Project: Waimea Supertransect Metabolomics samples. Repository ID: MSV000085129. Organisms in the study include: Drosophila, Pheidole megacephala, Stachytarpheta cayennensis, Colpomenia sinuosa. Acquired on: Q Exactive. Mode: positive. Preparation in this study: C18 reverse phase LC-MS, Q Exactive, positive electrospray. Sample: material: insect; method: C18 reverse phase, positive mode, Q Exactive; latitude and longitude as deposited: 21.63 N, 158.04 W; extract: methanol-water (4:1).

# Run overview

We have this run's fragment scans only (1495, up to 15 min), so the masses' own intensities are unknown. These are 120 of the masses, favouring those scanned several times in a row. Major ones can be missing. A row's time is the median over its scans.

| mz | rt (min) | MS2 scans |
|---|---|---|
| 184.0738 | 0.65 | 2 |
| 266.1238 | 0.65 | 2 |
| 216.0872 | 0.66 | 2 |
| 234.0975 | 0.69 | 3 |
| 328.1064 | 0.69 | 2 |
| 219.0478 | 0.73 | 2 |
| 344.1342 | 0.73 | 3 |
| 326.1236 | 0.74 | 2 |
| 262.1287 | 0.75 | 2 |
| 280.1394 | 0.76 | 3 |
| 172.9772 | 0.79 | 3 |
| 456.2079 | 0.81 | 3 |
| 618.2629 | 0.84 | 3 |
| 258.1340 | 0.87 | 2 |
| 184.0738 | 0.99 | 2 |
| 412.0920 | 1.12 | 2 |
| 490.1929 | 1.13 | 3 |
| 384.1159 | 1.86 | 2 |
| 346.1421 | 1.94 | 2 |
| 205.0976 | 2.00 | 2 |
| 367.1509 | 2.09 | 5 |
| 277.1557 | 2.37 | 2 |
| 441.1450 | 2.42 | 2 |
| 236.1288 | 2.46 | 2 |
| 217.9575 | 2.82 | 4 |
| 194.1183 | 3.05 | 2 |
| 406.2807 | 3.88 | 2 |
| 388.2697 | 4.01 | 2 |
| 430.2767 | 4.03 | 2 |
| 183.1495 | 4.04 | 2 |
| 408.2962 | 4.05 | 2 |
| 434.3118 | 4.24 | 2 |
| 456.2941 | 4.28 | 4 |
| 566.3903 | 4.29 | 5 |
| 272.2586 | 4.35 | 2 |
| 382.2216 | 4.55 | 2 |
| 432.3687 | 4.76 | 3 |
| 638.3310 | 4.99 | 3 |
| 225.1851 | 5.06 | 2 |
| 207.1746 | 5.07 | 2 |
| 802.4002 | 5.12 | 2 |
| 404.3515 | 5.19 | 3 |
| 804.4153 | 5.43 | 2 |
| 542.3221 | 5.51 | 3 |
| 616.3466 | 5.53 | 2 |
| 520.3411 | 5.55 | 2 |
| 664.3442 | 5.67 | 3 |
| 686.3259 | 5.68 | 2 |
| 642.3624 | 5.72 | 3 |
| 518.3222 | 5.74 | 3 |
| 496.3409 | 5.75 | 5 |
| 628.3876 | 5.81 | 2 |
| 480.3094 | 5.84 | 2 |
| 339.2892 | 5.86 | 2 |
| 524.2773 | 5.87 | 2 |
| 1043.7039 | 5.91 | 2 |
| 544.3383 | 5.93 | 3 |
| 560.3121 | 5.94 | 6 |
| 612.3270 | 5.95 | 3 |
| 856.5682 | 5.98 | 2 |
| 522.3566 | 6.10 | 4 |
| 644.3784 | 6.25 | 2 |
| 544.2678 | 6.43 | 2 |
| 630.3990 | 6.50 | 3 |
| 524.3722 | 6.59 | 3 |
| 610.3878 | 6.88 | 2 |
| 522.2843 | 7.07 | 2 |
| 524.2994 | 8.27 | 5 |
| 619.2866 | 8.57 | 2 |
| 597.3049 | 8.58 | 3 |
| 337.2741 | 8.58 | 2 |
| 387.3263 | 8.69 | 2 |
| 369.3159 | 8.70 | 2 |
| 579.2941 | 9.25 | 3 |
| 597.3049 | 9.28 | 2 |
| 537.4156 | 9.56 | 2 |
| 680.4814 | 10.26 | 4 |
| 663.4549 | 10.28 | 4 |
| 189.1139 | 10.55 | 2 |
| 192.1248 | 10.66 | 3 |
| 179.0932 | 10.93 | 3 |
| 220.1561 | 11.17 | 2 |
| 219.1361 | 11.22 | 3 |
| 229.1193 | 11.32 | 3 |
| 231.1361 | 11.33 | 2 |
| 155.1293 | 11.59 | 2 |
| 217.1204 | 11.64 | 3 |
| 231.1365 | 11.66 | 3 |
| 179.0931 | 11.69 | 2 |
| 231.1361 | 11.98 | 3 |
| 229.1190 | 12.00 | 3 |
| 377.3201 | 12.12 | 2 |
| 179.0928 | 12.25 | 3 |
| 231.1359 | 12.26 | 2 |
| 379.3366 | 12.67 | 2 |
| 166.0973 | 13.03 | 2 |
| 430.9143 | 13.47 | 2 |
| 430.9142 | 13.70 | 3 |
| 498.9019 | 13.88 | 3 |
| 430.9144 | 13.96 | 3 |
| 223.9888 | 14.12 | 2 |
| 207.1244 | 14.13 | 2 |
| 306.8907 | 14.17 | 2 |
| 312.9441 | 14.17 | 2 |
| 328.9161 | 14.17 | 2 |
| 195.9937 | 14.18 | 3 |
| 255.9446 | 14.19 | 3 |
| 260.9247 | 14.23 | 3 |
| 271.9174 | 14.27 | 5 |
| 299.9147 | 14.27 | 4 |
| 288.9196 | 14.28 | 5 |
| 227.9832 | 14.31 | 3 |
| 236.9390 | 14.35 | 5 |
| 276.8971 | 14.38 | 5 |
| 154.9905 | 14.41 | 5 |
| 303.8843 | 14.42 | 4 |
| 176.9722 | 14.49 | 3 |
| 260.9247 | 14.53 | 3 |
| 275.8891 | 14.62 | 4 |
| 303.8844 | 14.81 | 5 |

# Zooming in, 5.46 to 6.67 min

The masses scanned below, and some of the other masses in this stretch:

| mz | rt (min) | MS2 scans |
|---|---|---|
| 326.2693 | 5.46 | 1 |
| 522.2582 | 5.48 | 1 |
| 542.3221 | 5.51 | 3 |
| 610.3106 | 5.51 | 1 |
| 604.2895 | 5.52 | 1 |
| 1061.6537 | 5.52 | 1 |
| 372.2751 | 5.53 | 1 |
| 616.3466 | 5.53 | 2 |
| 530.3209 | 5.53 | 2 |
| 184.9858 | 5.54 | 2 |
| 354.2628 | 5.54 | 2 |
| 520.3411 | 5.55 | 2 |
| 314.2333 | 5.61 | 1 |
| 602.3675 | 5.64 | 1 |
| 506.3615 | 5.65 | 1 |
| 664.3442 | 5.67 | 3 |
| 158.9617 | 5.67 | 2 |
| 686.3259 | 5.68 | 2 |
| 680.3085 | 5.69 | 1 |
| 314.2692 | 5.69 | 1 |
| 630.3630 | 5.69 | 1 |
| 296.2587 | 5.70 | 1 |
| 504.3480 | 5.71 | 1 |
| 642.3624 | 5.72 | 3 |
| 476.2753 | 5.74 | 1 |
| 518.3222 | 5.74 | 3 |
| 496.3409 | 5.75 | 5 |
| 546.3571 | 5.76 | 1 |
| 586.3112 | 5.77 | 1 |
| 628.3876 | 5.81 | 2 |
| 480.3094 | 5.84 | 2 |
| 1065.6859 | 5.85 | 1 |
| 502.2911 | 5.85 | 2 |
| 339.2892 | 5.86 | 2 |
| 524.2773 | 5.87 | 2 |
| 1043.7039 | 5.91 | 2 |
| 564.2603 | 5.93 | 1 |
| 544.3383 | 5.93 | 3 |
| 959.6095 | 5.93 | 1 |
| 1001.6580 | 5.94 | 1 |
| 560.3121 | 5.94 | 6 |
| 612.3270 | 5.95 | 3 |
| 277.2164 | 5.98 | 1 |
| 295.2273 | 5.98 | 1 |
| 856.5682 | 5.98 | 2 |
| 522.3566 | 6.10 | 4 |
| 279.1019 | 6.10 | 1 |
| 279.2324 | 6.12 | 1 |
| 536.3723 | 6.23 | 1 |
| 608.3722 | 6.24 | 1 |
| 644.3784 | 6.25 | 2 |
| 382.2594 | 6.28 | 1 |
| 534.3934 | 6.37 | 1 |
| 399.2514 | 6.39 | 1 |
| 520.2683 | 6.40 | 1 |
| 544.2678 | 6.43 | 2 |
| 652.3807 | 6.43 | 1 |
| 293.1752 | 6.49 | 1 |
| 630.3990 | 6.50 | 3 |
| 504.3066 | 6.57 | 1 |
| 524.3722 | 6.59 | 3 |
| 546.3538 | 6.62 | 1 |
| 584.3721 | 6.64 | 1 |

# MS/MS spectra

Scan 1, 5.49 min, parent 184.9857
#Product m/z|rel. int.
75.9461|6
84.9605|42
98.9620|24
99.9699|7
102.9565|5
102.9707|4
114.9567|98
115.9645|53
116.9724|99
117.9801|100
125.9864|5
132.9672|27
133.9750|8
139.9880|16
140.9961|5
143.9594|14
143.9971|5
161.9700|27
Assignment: Likely inorganic or metal-containing ion. Confidence 0.80.

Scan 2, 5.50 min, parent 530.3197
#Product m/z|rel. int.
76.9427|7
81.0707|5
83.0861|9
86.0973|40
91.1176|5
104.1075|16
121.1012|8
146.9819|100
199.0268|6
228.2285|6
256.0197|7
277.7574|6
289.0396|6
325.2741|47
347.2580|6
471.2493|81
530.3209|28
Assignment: Probably LPC 17:1, C25H50NO7P, as [M+Na]+. Confidence 0.89.
Fragment ions:
81.0707: C6H9+
83.0861: C6H11+
86.0973: C5H12N+
104.1075: C5H14NO+
121.1012: C9H13+
146.9819: C2H5NaO4P+
347.2580: C20H36NaO3+
471.2493: C22H41NaO7P+
530.3209: C25H50NNaO7P+ (precursor)

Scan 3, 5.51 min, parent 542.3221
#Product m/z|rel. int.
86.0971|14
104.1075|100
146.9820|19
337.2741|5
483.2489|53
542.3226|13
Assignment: Likely formula C26H50NO7P ([M+Na]+, ion C26H50NNaO7P+). Confidence 0.99. Class: Glycerophospholipids.
Fragment ions:
86.0971: C5H12N+
104.1075: C5H14NO+
146.9820: C2H5NaO4P+
483.2489: C23H41NaO7P+
542.3226: C26H50NNaO7P+ (precursor)

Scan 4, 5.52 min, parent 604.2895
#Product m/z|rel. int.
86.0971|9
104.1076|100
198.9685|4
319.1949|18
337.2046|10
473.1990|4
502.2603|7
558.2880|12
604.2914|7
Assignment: Fragments with one fitting formula: 104.1076 C5H14NO+, 86.0971 C5H12N+. Often a marker: 104.1076 (choline); isomers are possible.

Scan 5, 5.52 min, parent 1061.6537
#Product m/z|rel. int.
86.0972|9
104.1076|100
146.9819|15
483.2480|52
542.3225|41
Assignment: Appears at about the same time as scan 3, and the two masses fit one molecule, C26H50NO7P, as [M+Na]+ there and [2M+Na]+ here. The ion is then C52H100N2NaO14P2+.
Fragment ions:
86.0972: C5H12N+
104.1076: C5H14NO+
146.9819: C2H5NaO4P+

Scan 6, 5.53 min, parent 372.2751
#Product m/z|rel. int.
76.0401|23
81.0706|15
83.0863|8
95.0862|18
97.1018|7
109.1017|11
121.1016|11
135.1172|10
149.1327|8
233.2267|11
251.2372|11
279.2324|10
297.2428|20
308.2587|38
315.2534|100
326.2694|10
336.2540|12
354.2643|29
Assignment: Likely formula C20H37NO5 ([M+H]+, ion C20H38NO5+). Confidence 0.99.
Fragment ions:
76.0401: C2H6NO2+
81.0706: C6H9+
83.0863: C6H11+
95.0862: C7H11+
97.1018: C7H13+
109.1017: C8H13+
121.1016: C9H13+
135.1172: C10H15+
149.1327: C11H17+
233.2267: C17H29+
251.2372: C17H31O+
279.2324: C18H31O2+
297.2428: C18H33O3+
308.2587: C19H34NO2+
315.2534: C18H35O4+
326.2694: C19H36NO3+
336.2540: C20H34NO3+
354.2643: C20H36NO4+
Ranked candidates for C20H37NO5 [M+H]+:
0.23 18-(carboxymethylamino)-18-oxooctadecanoic acid, O=C(O)CCCCCCCCCCCCCCCCC(=O)NCC(=O)O (in silico)
0.77 none of these

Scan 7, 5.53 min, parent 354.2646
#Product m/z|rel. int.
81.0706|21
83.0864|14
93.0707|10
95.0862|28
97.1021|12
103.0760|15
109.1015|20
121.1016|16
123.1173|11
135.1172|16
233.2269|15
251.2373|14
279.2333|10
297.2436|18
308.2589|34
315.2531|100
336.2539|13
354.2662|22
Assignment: Composition C20H36NO4+; not identified further. Confidence 0.99.
Fragment ions:
81.0706: C6H9+
83.0864: C6H11+
93.0707: C7H9+
95.0862: C7H11+
97.1021: C7H13+
103.0760: C5H11O2+
109.1015: C8H13+
121.1016: C9H13+
123.1173: C9H15+
135.1172: C10H15+
233.2269: C17H29+
251.2373: C17H31O+
279.2333: C18H31O2+
297.2436: C18H33O3+
308.2589: C19H34NO2+
336.2539: C20H34NO3+
354.2662: C20H36NO4+ (precursor)
Ranked candidates for C20H35NO4 [M+H]+:
0.10 N#CCOC(=O)CCCCCCCCCCCCCCCCC(=O)O (in silico)
0.90 none of these

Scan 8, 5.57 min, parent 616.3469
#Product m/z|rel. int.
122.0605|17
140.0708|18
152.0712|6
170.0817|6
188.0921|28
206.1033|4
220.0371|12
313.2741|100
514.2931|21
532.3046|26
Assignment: Likely formula C27H54NO12P ([M+H]+, ion C27H55NO12P+). Confidence 0.88. Class: Glycerophospholipids.
Fragment ions:
122.0605: C7H8NO+
140.0708: C7H10NO2+
152.0712: C8H10NO2+
170.0817: C8H12NO3+
188.0921: C8H14NO4+
206.1033: C8H16NO5+
220.0371: C7H11NO5P+
313.2741: C19H37O3+
532.3046: C26H47NO8P+
Ranked candidates for C27H54NO12P [M+H]+:
0.41 CCCCCCCCCCCCCCCC(=O)OCC(O)COP(=O)(O)OCCNCC1(O)OCC(O)C(O)C1O
0.13 CCCCCCCCCCCCCCCC(=O)OC(CO)COP(=O)(O)OCCNCC1(O)OCC(O)C(O)C1O
0.46 none of these

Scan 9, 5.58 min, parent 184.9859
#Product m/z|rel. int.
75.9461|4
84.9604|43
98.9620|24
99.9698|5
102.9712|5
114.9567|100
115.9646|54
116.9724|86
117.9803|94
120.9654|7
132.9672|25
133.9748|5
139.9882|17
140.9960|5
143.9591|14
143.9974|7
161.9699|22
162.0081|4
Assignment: Likely inorganic or metal-containing ion. Confidence 0.80.

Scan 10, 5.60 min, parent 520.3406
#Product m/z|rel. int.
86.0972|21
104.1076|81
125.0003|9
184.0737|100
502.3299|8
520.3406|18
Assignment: Appears at about the same time as scan 3, and together they fit one molecule, C26H50NO7P, as [M+Na]+ there and [M+H]+ here. LPC 18:2, C26H50NO7P, [M+H]+; lysophosphatidylcholine by its class-specific fragments. The chain is known only by its carbons and double bonds.
Fragment ions:
86.0972: C5H12N+
104.1076: C5H14NO+
125.0003: C2H6O4P+
184.0737: C5H15NO4P+
502.3299: C26H49NO6P+
520.3406: C26H51NO7P+ (precursor)

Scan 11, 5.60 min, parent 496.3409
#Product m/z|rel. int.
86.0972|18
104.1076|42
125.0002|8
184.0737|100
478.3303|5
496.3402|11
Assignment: Fragments are those of a lysophosphatidylcholine. Mass fits LPC 16:0, C24H50NO7P, as [M+H]+. The spectrum gives chain length, not branching or attachment site.
Fragment ions:
86.0972: C5H12N+
104.1076: C5H14NO+
125.0002: C2H6O4P+
184.0737: C5H15NO4P+
478.3303: C24H49NO6P+
496.3402: C24H51NO7P+ (precursor)

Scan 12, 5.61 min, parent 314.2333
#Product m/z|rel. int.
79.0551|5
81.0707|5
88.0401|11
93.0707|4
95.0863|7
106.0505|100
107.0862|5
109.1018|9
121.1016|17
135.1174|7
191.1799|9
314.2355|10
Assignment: Composition C17H32NO4+; not identified further. Confidence 1.00. Class: Carboxylic acids and derivatives.
Fragment ions:
79.0551: C6H7+
81.0707: C6H9+
88.0401: C3H6NO2+
93.0707: C7H9+
95.0863: C7H11+
106.0505: C3H8NO3+
107.0862: C8H11+
109.1018: C8H13+
121.1016: C9H13+
135.1174: C10H15+
191.1799: C14H23+
314.2355: C17H32NO4+ (precursor)

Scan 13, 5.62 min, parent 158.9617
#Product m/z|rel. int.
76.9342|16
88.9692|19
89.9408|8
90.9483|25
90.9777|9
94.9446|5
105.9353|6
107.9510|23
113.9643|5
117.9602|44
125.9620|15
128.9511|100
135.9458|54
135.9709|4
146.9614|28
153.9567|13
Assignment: Likely salt cluster ion. Confidence 0.80.

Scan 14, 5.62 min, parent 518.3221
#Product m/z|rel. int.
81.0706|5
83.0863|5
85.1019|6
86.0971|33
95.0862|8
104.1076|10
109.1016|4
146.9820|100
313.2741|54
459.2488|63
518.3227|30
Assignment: Elutes with scan 11, and the two masses fit one molecule, C24H50NO7P, as [M+H]+ there and [M+Na]+ here. Tentative: LPC 16:0 (C24H50NO7P, [M+Na]+). Branching and the place of the chain on the backbone are not determined.
Fragment ions:
81.0706: C6H9+
83.0863: C6H11+
85.1019: C6H13+
86.0971: C5H12N+
95.0862: C7H11+
104.1076: C5H14NO+
109.1016: C8H13+
146.9820: C2H5NaO4P+
313.2741: C19H37O3+
459.2488: C21H41NaO7P+
518.3227: C24H50NNaO7P+ (precursor)

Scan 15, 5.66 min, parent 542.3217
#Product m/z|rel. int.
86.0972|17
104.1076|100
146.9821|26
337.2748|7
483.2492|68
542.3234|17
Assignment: Appears at about the same time as scan 10, and the two masses fit one molecule, C26H50NO7P, as [M+H]+ there and [M+Na]+ here. So this ion is probably C26H50NNaO7P+.
Fragment ions:
86.0972: C5H12N+
104.1076: C5H14NO+
146.9821: C2H5NaO4P+
337.2748: C21H37O3+
483.2492: C23H41NaO7P+
542.3234: C26H50NNaO7P+ (precursor)

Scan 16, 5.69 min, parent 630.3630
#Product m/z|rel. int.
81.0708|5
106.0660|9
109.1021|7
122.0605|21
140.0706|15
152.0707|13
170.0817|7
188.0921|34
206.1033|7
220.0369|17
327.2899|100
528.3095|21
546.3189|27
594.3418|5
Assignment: Fragments with one fitting formula: 122.0605 C7H8NO+, 109.1021 C8H13+, 106.0660 C7H8N+. Tentative formulas, best first: C28H57NO12P+ 0.28.

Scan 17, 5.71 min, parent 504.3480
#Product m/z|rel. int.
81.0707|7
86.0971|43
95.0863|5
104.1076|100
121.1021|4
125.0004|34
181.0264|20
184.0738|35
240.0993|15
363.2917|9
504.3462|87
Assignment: Likely formula C26H50NO6P ([M+H]+, ion C26H51NO6P+). Confidence 0.93. Class: Glycerophospholipids.
Fragment ions:
81.0707: C6H9+
86.0971: C5H12N+
95.0863: C7H11+
104.1076: C5H14NO+
121.1021: C9H13+
125.0004: C2H6O4P+
181.0264: C5H10O5P+
184.0738: C5H15NO4P+
363.2917: C23H39O3+
504.3462: C26H51NO6P+ (precursor)

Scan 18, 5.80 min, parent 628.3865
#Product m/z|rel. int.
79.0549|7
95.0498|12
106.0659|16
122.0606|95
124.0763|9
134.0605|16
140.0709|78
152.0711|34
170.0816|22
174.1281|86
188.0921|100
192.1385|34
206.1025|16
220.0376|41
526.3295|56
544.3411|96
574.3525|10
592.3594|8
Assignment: Fragments with one fitting formula: 174.1281 C12H16N+, 152.0711 C8H10NO2+, 124.0763 C7H10NO+, 122.0606 C7H8NO+, 106.0659 C7H8N+, 95.0498 C6H7O+, 79.0549 C6H7+. Tentative formulas, best first: C36H54NO8+ 0.50.

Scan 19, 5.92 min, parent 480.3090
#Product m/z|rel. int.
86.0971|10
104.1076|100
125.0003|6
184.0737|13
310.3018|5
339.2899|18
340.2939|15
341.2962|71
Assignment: Composition C23H47NO7P+; not identified further. Confidence 1.00. Class: Glycerophospholipids.
Fragment ions:
86.0971: C5H12N+
104.1076: C5H14NO+
125.0003: C2H6O4P+
184.0737: C5H15NO4P+
339.2899: C21H39O3+

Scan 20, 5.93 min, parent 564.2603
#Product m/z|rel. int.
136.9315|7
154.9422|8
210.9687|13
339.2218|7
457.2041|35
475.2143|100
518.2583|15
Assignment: Tentative formulas, best first: C27H43NNaO8S+ 0.09.

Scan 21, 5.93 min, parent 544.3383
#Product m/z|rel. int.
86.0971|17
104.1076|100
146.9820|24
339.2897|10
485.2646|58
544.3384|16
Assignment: Lipid LPC 18:1 (C26H52NO7P, [M+Na]+), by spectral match. Double-bond position and branching are not determined. (lysophosphatidylcholine).
Fragment ions:
86.0971: C5H12N+
104.1076: C5H14NO+
146.9820: C2H5NaO4P+
485.2646: C23H43NaO7P+
544.3384: C26H52NNaO7P+ (precursor)

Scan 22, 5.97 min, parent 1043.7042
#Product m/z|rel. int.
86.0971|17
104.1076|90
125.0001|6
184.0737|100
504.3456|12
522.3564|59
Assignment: Comes out with scan 21, and together they fit one molecule, C26H52NO7P, as [M+Na]+ there and [2M+H]+ here. The ion is then C52H105N2O14P2+.
Fragment ions:
86.0971: C5H12N+
104.1076: C5H14NO+
125.0001: C2H6O4P+
184.0737: C5H15NO4P+
504.3456: C26H51NO6P+

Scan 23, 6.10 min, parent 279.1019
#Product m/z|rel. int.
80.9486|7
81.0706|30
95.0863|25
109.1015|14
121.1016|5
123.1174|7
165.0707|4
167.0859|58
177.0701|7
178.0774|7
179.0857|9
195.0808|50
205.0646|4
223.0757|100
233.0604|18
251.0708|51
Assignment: Likely formula C18H14O3 ([M+H]+, ion C18H15O3+). Confidence 0.82.
Fragment ions:
81.0706: C6H9+
165.0707: C13H9+
167.0859: C13H11+
177.0701: C14H9+
179.0857: C14H11+
195.0808: C14H11O+
223.0757: C15H11O2+
233.0604: C16H9O2+
251.0708: C16H11O3+
Ranked candidates:
0.49 2-ethoxy-3-phenylnaphthalene-1,4-dione, CCOC1=C(c2ccccc2)C(=O)c2ccccc2C1=O as [M+H]+
0.07 2-ethoxy-6-phenylnaphthalene-1,4-dione, CCOC1=CC(=O)c2cc(-c3ccccc3)ccc2C1=O as [M+H]+
0.04 ethyl 2-[3-(2-hydroxyphenyl)prop-2-enoyl]benzoate, CCOC(=O)c1ccccc1C(=O)C=Cc1ccccc1O as [M+H-H2O]+
0.03 CCOC1=C(c2ccccc2)C(=O)C(=O)c2ccccc21 as [M+H]+ (in silico)
0.37 none of these

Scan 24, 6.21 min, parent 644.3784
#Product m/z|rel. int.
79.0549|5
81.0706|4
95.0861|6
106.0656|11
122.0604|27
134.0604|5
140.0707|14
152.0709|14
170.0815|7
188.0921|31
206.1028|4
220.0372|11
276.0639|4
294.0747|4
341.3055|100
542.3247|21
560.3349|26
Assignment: Likely formula C29H58NO12P ([M+H]+, ion C29H59NO12P+). Confidence 0.82. Class: Glycerophospholipids.
Fragment ions:
79.0549: C6H7+
81.0706: C6H9+
95.0861: C7H11+
106.0656: C7H8N+
122.0604: C7H8NO+
134.0604: C8H8NO+
140.0707: C7H10NO2+
152.0709: C8H10NO2+
170.0815: C8H12NO3+
188.0921: C8H14NO4+
206.1028: C8H16NO5+
220.0372: C7H11NO5P+
276.0639: C10H15NO6P+
294.0747: C10H17NO7P+
341.3055: C21H41O3+
Ranked candidates for C29H58NO12P [M+H]+:
0.30 CCCCCCCCCCCCCCCCCC(=O)OCC(O)COP(=O)(O)OCCNCC1(O)OCC(O)C(O)C1O
0.19 CCCCCCCCCCCCCCCCCC(=O)OC(CO)COP(=O)(O)OCCNCC1(O)OCC(O)C(O)C1O
0.51 none of these

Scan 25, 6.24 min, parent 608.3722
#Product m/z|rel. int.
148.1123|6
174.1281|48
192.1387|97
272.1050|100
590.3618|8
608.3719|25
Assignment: Formula C33H54NO7P ([M+H]+), rings plus double bonds: 8. No structure assigned.
Fragment ions:
148.1123: C10H14N+
174.1281: C12H16N+
192.1387: C12H18NO+
272.1050: C12H19NO4P+
590.3618: C33H53NO6P+
608.3719: C33H55NO7P+ (precursor)

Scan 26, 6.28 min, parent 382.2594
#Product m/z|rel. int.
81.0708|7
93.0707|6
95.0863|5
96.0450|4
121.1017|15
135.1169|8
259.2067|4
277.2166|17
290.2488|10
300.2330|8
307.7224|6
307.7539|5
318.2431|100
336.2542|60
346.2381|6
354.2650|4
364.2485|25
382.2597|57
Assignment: Tentative composition C21H36NO5+. Confidence 0.89.
Fragment ions:
81.0708: C6H9+
93.0707: C7H9+
95.0863: C7H11+
96.0450: C5H6NO+
121.1017: C9H13+
135.1169: C10H15+
259.2067: C18H27O+
277.2166: C18H29O2+
290.2488: C19H32NO+
300.2330: C20H30NO+
318.2431: C20H32NO2+
336.2542: C20H34NO3+
346.2381: C21H32NO3+
354.2650: C20H36NO4+
364.2485: C21H34NO4+
382.2597: C21H36NO5+ (precursor)

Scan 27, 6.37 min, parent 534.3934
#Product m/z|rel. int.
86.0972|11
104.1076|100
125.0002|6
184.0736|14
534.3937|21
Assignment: Composition C28H57NO6P+; not identified further. Confidence 0.99. Class: Glycerophospholipids.
Fragment ions:
86.0972: C5H12N+
104.1076: C5H14NO+
125.0002: C2H6O4P+
184.0736: C5H15NO4P+
534.3937: C28H57NO6P+ (precursor)

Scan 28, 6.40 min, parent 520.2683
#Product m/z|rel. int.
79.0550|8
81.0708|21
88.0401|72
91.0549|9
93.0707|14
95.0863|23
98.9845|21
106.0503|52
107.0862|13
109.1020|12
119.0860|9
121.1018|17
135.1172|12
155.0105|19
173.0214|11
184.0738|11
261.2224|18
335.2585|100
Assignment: Probably LPS 18:3, C24H42NO9P, as [M+H]+. Confidence 0.75.
Fragment ions:
79.0550: C6H7+
81.0708: C6H9+
88.0401: C3H6NO2+
91.0549: C7H7+
93.0707: C7H9+
95.0863: C7H11+
98.9845: H4O4P+
106.0503: C3H8NO3+
107.0862: C8H11+
109.1020: C8H13+
119.0860: C9H11+
121.1018: C9H13+
135.1172: C10H15+
155.0105: C3H8O5P+
173.0214: C3H10O6P+
184.0738: C5H15NO4P+
261.2224: C18H29O+
335.2585: C21H35O3+

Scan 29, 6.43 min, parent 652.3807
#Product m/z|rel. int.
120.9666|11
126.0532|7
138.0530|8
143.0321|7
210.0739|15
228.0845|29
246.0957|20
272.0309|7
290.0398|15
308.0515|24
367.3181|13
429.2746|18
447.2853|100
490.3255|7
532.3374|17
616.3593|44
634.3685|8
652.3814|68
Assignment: Level 4: C35H47F2N7O3 | [M+H]+.
Fragment ions:
246.0957: C11H14F2NO3+
290.0398: C13H6F2N3O3+
367.3181: C24H41F2+
429.2746: C26H35F2N2O+
447.2853: C26H37F2N2O2+
616.3593: C35H44F2N7O+
634.3685: C35H46F2N7O2+
652.3814: C35H48F2N7O3+ (precursor)

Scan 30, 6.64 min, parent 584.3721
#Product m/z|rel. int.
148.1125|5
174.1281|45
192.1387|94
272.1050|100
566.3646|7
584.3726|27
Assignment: Tentative formulas, best first: C31H55NO7P+ 0.77; C38H50NO4+ 0.14. If right, neutral C31H54NO7P, [M+H]+. Under C31H55NO7P+: peaks explained: 566.3646 C31H53NO6P+, 272.1050 C12H19NO4P+, 192.1387 C12H18NO+, 174.1281 C12H16N+, 148.1125 C10H14N+.

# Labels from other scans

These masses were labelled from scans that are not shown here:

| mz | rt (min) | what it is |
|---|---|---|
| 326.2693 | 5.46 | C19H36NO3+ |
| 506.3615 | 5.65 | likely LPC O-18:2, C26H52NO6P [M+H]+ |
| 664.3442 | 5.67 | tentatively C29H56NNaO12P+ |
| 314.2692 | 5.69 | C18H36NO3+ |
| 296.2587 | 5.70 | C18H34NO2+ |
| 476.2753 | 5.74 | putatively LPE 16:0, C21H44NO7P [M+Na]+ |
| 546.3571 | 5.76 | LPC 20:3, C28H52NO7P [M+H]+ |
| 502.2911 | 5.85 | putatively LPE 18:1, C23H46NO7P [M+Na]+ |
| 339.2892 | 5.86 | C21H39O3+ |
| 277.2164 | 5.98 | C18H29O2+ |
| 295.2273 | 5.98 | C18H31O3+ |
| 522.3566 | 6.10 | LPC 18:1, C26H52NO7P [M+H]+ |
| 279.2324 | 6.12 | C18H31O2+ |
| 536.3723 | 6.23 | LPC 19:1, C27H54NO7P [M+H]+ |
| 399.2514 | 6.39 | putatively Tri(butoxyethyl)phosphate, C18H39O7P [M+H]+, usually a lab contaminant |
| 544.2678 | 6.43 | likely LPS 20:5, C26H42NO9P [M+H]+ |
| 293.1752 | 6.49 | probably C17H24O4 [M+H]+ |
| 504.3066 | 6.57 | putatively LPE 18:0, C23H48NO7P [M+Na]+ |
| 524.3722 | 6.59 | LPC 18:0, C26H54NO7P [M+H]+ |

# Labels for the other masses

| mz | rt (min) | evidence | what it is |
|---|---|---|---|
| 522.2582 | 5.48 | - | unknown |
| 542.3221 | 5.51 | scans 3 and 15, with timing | probably [M+Na]+ of the molecule that gives 520.3411 (LPC 18:2) |
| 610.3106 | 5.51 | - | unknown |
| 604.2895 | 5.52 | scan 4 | unknown |
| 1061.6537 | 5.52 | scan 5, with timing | probably [2M+Na]+ of the molecule that gives 520.3411 (LPC 18:2) |
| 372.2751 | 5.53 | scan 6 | probably C20H37NO5 [M+H]+ |
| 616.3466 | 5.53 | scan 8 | probably C27H54NO12P [M+H]+ |
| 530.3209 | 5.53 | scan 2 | likely LPC 17:1, C25H50NO7P [M+Na]+ |
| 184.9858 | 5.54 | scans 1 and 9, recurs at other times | probably an inorganic or metal-containing ion (perhaps background, or a peak's tail) |
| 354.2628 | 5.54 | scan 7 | C20H36NO4+ |
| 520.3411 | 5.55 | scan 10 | LPC 18:2, C26H50NO7P [M+H]+ |
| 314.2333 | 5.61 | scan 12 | C17H32NO4+ |
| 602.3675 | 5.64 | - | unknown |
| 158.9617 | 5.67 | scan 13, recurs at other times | probably a salt cluster ion (perhaps background, or a peak's tail) |
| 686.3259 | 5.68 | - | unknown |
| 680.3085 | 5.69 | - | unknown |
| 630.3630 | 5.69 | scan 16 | unknown |
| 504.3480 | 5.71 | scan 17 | probably C26H50NO6P [M+H]+ |
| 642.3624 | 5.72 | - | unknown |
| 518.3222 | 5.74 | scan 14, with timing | probably [M+Na]+ of the molecule that gives 496.3409 (LPC 16:0) |
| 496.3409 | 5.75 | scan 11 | LPC 16:0, C24H50NO7P [M+H]+ |
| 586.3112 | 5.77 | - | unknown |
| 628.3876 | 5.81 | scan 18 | unknown |
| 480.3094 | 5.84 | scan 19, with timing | probably [M+H]+ of the molecule that gives 502.2911 (putatively LPE 18:1) |
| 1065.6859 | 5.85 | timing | probably [2M+Na]+ of the molecule that gives 544.3383 (putatively LPC 18:1) |
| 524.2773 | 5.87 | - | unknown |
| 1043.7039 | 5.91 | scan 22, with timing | probably [2M+H]+ of the molecule that gives 544.3383 (putatively LPC 18:1) |
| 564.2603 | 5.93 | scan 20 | unknown |
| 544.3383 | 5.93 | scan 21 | putatively LPC 18:1, C26H52NO7P [M+Na]+ |
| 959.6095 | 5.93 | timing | probably [2M+H]+ of the molecule that gives 502.2911 (putatively LPE 18:1) |
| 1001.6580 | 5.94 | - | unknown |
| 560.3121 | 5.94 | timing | probably [M+K]+ of the molecule that gives 544.3383 (putatively LPC 18:1) |
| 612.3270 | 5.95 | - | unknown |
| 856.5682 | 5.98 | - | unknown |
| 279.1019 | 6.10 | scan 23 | probably C18H14O3 [M+H]+ |
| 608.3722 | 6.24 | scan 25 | probably C33H54NO7P [M+H]+ |
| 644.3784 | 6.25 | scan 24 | probably C29H58NO12P [M+H]+ |
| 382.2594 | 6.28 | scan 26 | tentatively C21H36NO5+ |
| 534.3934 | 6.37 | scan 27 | C28H57NO6P+ |
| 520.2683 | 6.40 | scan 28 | likely LPS 18:3, C24H42NO9P [M+H]+ |
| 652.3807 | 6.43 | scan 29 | probably C35H47F2N7O3 [M+H]+ |
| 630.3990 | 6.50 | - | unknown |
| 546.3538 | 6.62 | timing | probably [M+Na]+ of the molecule that gives 524.3722 (LPC 18:0) |
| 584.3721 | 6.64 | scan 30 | unknown |

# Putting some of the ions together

- At 5.55 min, 3 masses probably come from one molecule, LPC 18:2 (C26H50NO7P): 520.3411 [M+H]+, 542.3221 [M+Na]+ and 1061.6537 [2M+Na]+.
- At 5.75 min, 2 masses probably come from one molecule, LPC 16:0 (C24H50NO7P): 496.3409 [M+H]+ and 518.3222 [M+Na]+.
- At 5.85 min, 3 masses probably come from one molecule, putatively LPE 18:1 (C23H46NO7P): 502.2911 [M+Na]+, 480.3094 [M+H]+ and 959.6095 [2M+H]+.
- At 5.93 min, 4 masses probably come from one molecule, putatively LPC 18:1 (C26H52NO7P): 544.3383 [M+Na]+, 560.3121 [M+K]+, 1043.7039 [2M+H]+ and 1065.6859 [2M+Na]+.
- At 6.59 min, 2 masses probably come from one molecule, LPC 18:0 (C26H54NO7P): 524.3722 [M+H]+ and 546.3538 [M+Na]+.